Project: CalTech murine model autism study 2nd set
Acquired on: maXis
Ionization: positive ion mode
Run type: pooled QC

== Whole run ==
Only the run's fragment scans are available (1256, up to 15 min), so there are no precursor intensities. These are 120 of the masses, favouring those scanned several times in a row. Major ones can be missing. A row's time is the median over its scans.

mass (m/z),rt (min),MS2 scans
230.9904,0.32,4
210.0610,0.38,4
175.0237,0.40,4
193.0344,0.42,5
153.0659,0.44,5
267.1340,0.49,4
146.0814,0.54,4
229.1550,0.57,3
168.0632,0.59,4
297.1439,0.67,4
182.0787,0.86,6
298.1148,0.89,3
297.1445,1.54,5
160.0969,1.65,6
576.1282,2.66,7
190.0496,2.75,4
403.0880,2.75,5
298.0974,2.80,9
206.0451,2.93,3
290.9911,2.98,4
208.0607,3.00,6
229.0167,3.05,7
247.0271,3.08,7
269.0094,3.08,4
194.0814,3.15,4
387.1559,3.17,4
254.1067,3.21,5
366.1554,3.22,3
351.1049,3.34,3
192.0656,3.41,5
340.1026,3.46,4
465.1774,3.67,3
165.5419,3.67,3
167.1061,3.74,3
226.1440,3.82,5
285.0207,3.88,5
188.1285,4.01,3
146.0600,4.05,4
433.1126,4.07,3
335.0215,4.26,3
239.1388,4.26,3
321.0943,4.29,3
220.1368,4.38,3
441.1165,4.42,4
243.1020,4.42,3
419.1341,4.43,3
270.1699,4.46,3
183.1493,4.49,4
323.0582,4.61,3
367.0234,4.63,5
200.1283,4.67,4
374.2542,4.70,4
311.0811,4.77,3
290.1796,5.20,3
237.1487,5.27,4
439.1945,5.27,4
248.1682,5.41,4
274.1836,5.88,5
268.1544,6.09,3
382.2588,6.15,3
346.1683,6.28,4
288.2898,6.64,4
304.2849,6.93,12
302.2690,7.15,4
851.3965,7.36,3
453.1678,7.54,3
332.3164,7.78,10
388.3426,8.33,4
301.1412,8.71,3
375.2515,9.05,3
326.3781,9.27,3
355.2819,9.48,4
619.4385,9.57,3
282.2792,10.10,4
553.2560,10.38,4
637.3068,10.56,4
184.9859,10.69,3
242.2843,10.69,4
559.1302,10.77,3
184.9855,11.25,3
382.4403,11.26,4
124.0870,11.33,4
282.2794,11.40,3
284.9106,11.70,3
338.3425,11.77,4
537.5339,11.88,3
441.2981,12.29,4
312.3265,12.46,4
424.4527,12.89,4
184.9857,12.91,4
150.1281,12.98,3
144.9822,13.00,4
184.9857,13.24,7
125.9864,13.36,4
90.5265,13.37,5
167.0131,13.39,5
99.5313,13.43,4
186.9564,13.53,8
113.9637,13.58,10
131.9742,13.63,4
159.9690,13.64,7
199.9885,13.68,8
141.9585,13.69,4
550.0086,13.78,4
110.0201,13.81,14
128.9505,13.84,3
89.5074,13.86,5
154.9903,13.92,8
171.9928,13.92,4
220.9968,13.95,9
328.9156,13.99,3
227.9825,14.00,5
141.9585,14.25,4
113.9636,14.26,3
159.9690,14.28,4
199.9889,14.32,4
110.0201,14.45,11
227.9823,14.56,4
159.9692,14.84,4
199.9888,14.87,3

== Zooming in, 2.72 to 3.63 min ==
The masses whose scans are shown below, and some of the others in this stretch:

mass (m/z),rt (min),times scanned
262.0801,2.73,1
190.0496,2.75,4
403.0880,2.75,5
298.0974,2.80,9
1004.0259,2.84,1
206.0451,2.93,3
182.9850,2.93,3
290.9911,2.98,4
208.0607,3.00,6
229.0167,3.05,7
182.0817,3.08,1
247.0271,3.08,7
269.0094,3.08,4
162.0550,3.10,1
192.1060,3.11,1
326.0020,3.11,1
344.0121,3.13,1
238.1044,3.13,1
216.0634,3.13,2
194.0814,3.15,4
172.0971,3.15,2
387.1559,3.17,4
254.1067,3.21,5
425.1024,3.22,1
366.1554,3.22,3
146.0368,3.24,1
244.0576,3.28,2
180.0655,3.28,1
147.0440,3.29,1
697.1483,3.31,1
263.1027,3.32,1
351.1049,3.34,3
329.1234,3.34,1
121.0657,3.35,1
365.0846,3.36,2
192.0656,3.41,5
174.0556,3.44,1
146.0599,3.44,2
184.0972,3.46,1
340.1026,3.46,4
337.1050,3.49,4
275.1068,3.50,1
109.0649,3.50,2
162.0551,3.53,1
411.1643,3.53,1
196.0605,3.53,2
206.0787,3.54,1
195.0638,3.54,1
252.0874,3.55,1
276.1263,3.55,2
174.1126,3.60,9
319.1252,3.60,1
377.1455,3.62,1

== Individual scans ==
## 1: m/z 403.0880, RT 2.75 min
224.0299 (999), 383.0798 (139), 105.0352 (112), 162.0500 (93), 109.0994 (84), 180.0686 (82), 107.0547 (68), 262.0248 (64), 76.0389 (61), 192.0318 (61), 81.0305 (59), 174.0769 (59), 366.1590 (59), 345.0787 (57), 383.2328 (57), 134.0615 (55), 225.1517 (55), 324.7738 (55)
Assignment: Losses from the precursor: HF to 383.0798.

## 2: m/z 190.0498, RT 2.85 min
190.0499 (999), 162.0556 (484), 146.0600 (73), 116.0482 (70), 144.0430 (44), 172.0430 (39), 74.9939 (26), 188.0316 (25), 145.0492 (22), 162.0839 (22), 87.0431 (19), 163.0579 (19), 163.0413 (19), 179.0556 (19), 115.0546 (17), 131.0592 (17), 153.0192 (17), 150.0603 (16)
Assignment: Likely formula C10H7NO3 ([M+H]+, ion C10H8NO3+). A better scan would help confirm this. (p = 0.92).
Fragment ions:
190.0499 = precursor
162.0556 = C9H8NO2+
146.0600 = C9H8NO+

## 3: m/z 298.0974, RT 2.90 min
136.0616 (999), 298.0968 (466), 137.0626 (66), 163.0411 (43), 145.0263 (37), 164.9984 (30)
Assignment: Likely 5'-methylthioadenosine, CSCC1OC(n2cnc3c(N)ncnc32)C(O)C1O (C11H15N5O3S, [M+H]+). (p = 0.80).
Structure candidates for C11H15N5O3S [M+H]+, most likely first:
5'-methylthioadenosine, CSCC1OC(n2cnc3c(N)ncnc32)C(O)C1O 0.80
other 0.20
Fragment ions:
298.0968 = precursor
136.0616 = C5H6N5+ protonated adenine

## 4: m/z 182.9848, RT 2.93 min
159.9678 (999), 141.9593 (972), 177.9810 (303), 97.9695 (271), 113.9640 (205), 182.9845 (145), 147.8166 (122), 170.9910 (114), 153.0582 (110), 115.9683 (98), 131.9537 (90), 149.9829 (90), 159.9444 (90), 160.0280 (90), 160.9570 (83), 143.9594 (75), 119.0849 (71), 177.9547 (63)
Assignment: Likely inorganic or metal-containing ion. (p = 0.80)

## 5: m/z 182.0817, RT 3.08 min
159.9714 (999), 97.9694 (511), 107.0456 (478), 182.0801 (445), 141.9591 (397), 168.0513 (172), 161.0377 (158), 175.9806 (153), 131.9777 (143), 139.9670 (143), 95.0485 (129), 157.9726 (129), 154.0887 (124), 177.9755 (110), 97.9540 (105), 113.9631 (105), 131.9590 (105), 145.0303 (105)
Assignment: Ion formula probably C9H12NO3+. Much of the strong signal is not assigned to this ion.

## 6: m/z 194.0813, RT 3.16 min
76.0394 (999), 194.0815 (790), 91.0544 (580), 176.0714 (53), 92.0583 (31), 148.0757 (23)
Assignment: [M+H]+ of Phenylacetylglycine (C10H11NO3); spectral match. O=C(O)CNC(=O)Cc1ccccc1.
Fragment ions:
194.0815 = precursor
176.0714 = C10H10NO2+
91.0544 = C7H7+ benzyl/tropylium
76.0394 = C2H6NO2+

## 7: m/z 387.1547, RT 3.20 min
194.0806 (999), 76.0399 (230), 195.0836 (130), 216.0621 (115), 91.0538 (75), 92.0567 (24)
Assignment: Comes out with scan 6, and the two masses fit one molecule, C10H11NO3, as [M+H]+ there and [2M+H]+ here. That would make the ion C20H23N2O6+.
Fragment ions:
216.0621 = C9H12O6+•
194.0806 = C10H12NO3+
91.0538 = C7H7+
76.0399 = C2H6NO2+

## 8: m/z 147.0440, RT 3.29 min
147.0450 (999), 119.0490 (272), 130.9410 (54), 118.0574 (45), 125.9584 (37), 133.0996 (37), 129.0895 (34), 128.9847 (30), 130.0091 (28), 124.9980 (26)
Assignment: The ion is C9H7O2+. (p = 0.94).
Fragment ions:
147.0450 = precursor
119.0490 = C8H7O+

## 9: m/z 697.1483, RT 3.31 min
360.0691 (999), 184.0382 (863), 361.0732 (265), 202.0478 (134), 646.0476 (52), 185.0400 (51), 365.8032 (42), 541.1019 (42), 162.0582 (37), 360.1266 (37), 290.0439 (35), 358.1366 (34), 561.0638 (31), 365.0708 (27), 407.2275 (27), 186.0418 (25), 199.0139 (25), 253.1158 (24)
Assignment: Ion formula probably C30H30N2NaO16+. (p = 0.87). Class: Organooxygen compounds.
Fragment ions:
360.0691 = C15H15NNaO8+
202.0478 = C9H9NNaO3+

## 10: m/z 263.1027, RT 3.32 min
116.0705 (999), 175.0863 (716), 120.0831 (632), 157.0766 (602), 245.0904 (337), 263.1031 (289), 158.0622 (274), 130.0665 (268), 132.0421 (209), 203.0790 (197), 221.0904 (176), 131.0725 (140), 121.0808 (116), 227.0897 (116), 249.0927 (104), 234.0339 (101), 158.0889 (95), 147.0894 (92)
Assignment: Likely formula C13H14N2O4 ([M+H]+, ion C13H15N2O4+). (p = 0.87).
Fragment ions:
263.1031 = precursor
175.0863 = C10H11N2O+
157.0766 = C10H9N2+
131.0725 = C9H9N+•
130.0665 = C9H8N+
116.0705 = C5H10NO2+

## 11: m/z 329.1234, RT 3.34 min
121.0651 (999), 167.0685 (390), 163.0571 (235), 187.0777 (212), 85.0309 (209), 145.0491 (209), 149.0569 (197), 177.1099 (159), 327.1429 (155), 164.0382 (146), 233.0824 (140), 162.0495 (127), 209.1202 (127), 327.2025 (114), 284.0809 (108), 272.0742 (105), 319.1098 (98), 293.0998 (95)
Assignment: The ion is C15H21O8+. Much of the strong signal is not assigned to this ion.

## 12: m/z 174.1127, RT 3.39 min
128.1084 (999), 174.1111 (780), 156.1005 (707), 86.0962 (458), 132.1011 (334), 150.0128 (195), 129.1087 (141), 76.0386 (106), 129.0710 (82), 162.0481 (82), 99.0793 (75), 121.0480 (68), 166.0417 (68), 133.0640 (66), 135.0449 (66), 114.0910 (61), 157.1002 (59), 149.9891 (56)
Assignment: Losses from the precursor: C2H2O to 132.1011, CH2O2 to 128.1084.

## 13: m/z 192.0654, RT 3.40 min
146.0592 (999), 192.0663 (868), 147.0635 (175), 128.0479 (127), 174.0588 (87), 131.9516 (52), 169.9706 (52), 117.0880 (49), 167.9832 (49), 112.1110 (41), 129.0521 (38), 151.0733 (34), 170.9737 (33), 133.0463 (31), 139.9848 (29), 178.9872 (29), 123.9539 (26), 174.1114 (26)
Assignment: Likely (2-oxo-2,3-dihydro-1H-indol-3-yl)acetic acid, O=C(O)CC1C(O)=Nc2ccccc21 (C10H9NO3, [M+H]+). (p = 0.73). Class: Indoles and derivatives. A better scan would help confirm this.
Structure candidates for C10H9NO3 [M+H]+, most likely first:
(2-oxo-2,3-dihydro-1H-indol-3-yl)acetic acid, O=C(O)CC1C(O)=Nc2ccccc21 0.73
4-hydroxy-1,2-dihydroquinoline-2-carboxylic acid, O=C(O)C1C=C(O)c2ccccc2N1 0.03
other 0.24
Fragment ions:
192.0663 = precursor
146.0592 = C9H8NO+

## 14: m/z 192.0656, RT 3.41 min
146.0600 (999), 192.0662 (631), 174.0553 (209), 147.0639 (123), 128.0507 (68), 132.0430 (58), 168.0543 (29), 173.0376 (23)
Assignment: Tentatively (2-oxo-2,3-dihydro-1H-indol-3-yl)acetic acid, O=C(O)CC1C(O)=Nc2ccccc21 or a related isomer (C10H9NO3, [M+H]+). (p = 0.68). Class: Indoles and derivatives.
Structure candidates for C10H9NO3 [M+H]+, most likely first:
(2-oxo-2,3-dihydro-1H-indol-3-yl)acetic acid, O=C(O)CC1C(O)=Nc2ccccc21 0.39
4-hydroxy-1,2-dihydroquinoline-2-carboxylic acid, O=C(O)C1C=C(O)c2ccccc2N1 0.03
other 0.58
Fragment ions:
192.0662 = precursor
174.0553 = C10H8NO2+
146.0600 = C9H8NO+
128.0507 = C9H6N+

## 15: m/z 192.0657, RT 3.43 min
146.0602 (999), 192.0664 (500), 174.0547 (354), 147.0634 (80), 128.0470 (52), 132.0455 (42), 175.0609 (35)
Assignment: Tentatively (2-oxo-2,3-dihydro-1H-indol-3-yl)acetic acid, O=C(O)CC1C(O)=Nc2ccccc21 or a related isomer (C10H9NO3, [M+H]+). (p = 0.69). Class: Indoles and derivatives.
Structure candidates for C10H9NO3 [M+H]+, most likely first:
(2-oxo-2,3-dihydro-1H-indol-3-yl)acetic acid, O=C(O)CC1C(O)=Nc2ccccc21 0.39
4-hydroxy-1,2-dihydroquinoline-2-carboxylic acid, O=C(O)C1C=C(O)c2ccccc2N1 0.03
other 0.58
Fragment ions:
192.0664 = precursor
174.0547 = C10H8NO2+
146.0602 = C9H8NO+
132.0455 = C8H6NO+

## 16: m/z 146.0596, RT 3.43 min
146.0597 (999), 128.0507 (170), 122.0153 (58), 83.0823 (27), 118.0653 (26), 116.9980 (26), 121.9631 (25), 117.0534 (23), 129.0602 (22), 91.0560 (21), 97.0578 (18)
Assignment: The ion is C9H8NO+. A better scan would help confirm this.

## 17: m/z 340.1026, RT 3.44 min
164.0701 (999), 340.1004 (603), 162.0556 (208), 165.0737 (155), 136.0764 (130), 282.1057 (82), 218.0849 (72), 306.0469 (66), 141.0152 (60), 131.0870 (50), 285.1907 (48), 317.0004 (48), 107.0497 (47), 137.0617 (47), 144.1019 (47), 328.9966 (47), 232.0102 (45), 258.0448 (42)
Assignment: Likely formula C15H17NO8 ([M+H]+, ion C15H18NO8+). (p = 0.79).
Fragment ions:
340.1004 = precursor
232.0102 = C7H6NO8+
164.0701 = C9H10NO2+
162.0556 = C9H8NO2+
144.1019 = C7H14NO2+
136.0764 = C8H10NO+
131.0870 = C10H11+
107.0497 = C7H7O+

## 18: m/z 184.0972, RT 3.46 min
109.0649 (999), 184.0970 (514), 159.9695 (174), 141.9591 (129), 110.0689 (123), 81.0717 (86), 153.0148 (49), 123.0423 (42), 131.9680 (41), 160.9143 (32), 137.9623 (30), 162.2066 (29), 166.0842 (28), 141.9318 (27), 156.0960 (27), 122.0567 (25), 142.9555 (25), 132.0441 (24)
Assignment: The ion is C9H14NO3+. (p = 0.99). Class: Carboxylic acids and derivatives.
Fragment ions:
184.0970 = precursor
109.0649 = C7H9O+

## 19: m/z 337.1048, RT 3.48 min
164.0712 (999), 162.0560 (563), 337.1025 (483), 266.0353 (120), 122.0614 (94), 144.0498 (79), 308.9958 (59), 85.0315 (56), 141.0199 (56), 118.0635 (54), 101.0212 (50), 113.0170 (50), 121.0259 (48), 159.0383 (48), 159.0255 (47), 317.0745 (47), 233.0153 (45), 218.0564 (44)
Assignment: The ion is C18H18NaO5+. This ion alone may not settle the call. Much of the strong signal is not assigned to this ion.

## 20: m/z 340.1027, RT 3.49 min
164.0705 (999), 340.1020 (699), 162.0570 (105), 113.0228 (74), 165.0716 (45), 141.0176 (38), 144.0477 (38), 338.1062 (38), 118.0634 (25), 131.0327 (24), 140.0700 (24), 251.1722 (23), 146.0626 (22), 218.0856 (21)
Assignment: Likely formula C15H17NO8 ([M+H]+, ion C15H18NO8+). A better scan would help confirm this. (p = 0.78).
Fragment ions:
340.1020 = precursor
164.0705 = C9H10NO2+
113.0228 = C5H5O3+

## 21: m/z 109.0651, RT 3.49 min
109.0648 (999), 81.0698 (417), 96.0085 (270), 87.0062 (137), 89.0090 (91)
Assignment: Likely formula C7H8O ([M+H]+, ion C7H9O+).

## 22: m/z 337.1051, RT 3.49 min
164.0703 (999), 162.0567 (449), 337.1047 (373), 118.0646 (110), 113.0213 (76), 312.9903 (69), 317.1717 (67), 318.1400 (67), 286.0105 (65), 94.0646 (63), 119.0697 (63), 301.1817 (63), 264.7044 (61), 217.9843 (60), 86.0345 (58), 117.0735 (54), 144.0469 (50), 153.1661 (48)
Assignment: The ion is C18H18NaO5+. This ion alone may not settle the call. Much of the strong signal is not assigned to this ion.

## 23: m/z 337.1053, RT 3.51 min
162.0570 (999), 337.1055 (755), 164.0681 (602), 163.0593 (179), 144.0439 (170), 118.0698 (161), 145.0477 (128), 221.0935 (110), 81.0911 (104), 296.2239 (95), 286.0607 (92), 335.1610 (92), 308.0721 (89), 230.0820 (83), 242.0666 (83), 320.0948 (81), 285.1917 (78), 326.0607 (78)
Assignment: Ion formula probably C18H18NaO5+. This ion alone may not settle the call.

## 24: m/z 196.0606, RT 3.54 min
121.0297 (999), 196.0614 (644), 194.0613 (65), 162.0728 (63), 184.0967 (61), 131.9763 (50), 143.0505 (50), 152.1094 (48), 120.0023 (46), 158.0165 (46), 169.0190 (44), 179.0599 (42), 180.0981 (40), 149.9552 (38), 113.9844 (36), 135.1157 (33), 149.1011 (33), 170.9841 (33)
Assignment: The ion is C9H10NO4+. (p = 0.95).
Fragment ions:
196.0614 = precursor
121.0297 = C7H5O2+

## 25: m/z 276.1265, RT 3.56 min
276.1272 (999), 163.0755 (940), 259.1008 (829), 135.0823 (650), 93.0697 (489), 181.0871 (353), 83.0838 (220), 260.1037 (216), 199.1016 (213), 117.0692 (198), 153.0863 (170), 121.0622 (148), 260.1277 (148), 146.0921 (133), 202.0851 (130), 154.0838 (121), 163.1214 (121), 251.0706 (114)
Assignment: Ion formula probably C12H22NO4S+. (p = 0.58).
Structure candidates for C12H21NO4S [M+H]+, most likely first:
NCCSC(=O)CC(=O)CCCCCCC(=O)O (in silico) 0.11
other 0.89
Fragment ions:
276.1272 = precursor
259.1008 = C12H19O4S+
181.0871 = C10H13O3+
163.0755 = C10H11O2+
117.0692 = C9H9+
93.0697 = C7H9+

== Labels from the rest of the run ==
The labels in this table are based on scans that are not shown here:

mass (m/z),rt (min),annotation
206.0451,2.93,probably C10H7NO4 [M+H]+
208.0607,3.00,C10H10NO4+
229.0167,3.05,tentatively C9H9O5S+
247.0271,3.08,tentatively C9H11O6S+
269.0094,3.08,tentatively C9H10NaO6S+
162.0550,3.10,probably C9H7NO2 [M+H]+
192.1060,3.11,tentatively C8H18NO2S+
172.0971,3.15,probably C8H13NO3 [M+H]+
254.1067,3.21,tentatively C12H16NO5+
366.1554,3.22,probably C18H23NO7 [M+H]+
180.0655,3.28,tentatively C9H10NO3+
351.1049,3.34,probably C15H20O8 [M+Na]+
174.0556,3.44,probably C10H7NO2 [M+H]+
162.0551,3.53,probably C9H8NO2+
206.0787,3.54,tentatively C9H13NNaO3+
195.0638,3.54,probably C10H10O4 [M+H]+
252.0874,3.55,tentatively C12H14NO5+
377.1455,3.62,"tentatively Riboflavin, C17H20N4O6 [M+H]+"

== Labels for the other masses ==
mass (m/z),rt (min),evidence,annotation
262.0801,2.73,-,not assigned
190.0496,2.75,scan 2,probably C10H7NO3 [M+H]+
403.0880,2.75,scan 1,not assigned
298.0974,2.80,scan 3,"likely 5'-methylthioadenosine, C11H15N5O3S [M+H]+"
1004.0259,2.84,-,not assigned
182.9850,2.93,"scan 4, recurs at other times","probably an inorganic or metal-containing ion (perhaps background, or a peak's tail)"
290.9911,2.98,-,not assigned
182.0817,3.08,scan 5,tentatively C9H12NO3+ (the spectrum may be mixed)
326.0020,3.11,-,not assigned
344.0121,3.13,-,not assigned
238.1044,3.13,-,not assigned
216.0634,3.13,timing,probably [M+Na]+ of the molecule that gives 194.0814 (putatively Phenylacetylglycine)
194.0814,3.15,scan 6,"putatively Phenylacetylglycine, C10H11NO3 [M+H]+"
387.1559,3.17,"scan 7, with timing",probably [2M+H]+ of the molecule that gives 194.0814 (putatively Phenylacetylglycine)
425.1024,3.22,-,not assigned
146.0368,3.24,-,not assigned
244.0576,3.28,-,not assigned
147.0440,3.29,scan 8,C9H7O2+
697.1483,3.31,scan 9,tentatively C30H30N2NaO16+
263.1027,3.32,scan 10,probably C13H14N2O4 [M+H]+
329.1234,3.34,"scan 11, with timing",probably [M+H]+ of the molecule that gives 351.1049 (C15H20O8)
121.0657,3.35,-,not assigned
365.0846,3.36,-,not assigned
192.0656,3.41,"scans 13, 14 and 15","likely (2-oxo-2,3-dihydro-1H-indol-3-yl)acetic acid, C10H9NO3 [M+H]+"
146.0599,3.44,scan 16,probably C9H8NO+
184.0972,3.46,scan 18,C9H14NO3+
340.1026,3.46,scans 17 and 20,probably C15H17NO8 [M+H]+
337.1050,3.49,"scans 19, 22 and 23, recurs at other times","probably C18H18NaO5+ (the spectrum may be mixed) (perhaps background, or a peak's tail)"
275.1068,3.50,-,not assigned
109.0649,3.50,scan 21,probably C7H8O [M+H]+
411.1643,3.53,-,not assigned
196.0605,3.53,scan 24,C9H10NO4+
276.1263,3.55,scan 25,tentatively C12H22NO4S+
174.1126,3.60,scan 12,not assigned
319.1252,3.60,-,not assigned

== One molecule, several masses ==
- At 3.15 min, 3 masses probably come from one molecule, putatively Phenylacetylglycine (C10H11NO3): 194.0814 [M+H]+, 216.0634 [M+Na]+ and 387.1559 [2M+H]+.
- At 3.34 min, 2 masses probably come from one molecule, C15H20O8: 351.1049 [M+Na]+ and 329.1234 [M+H]+.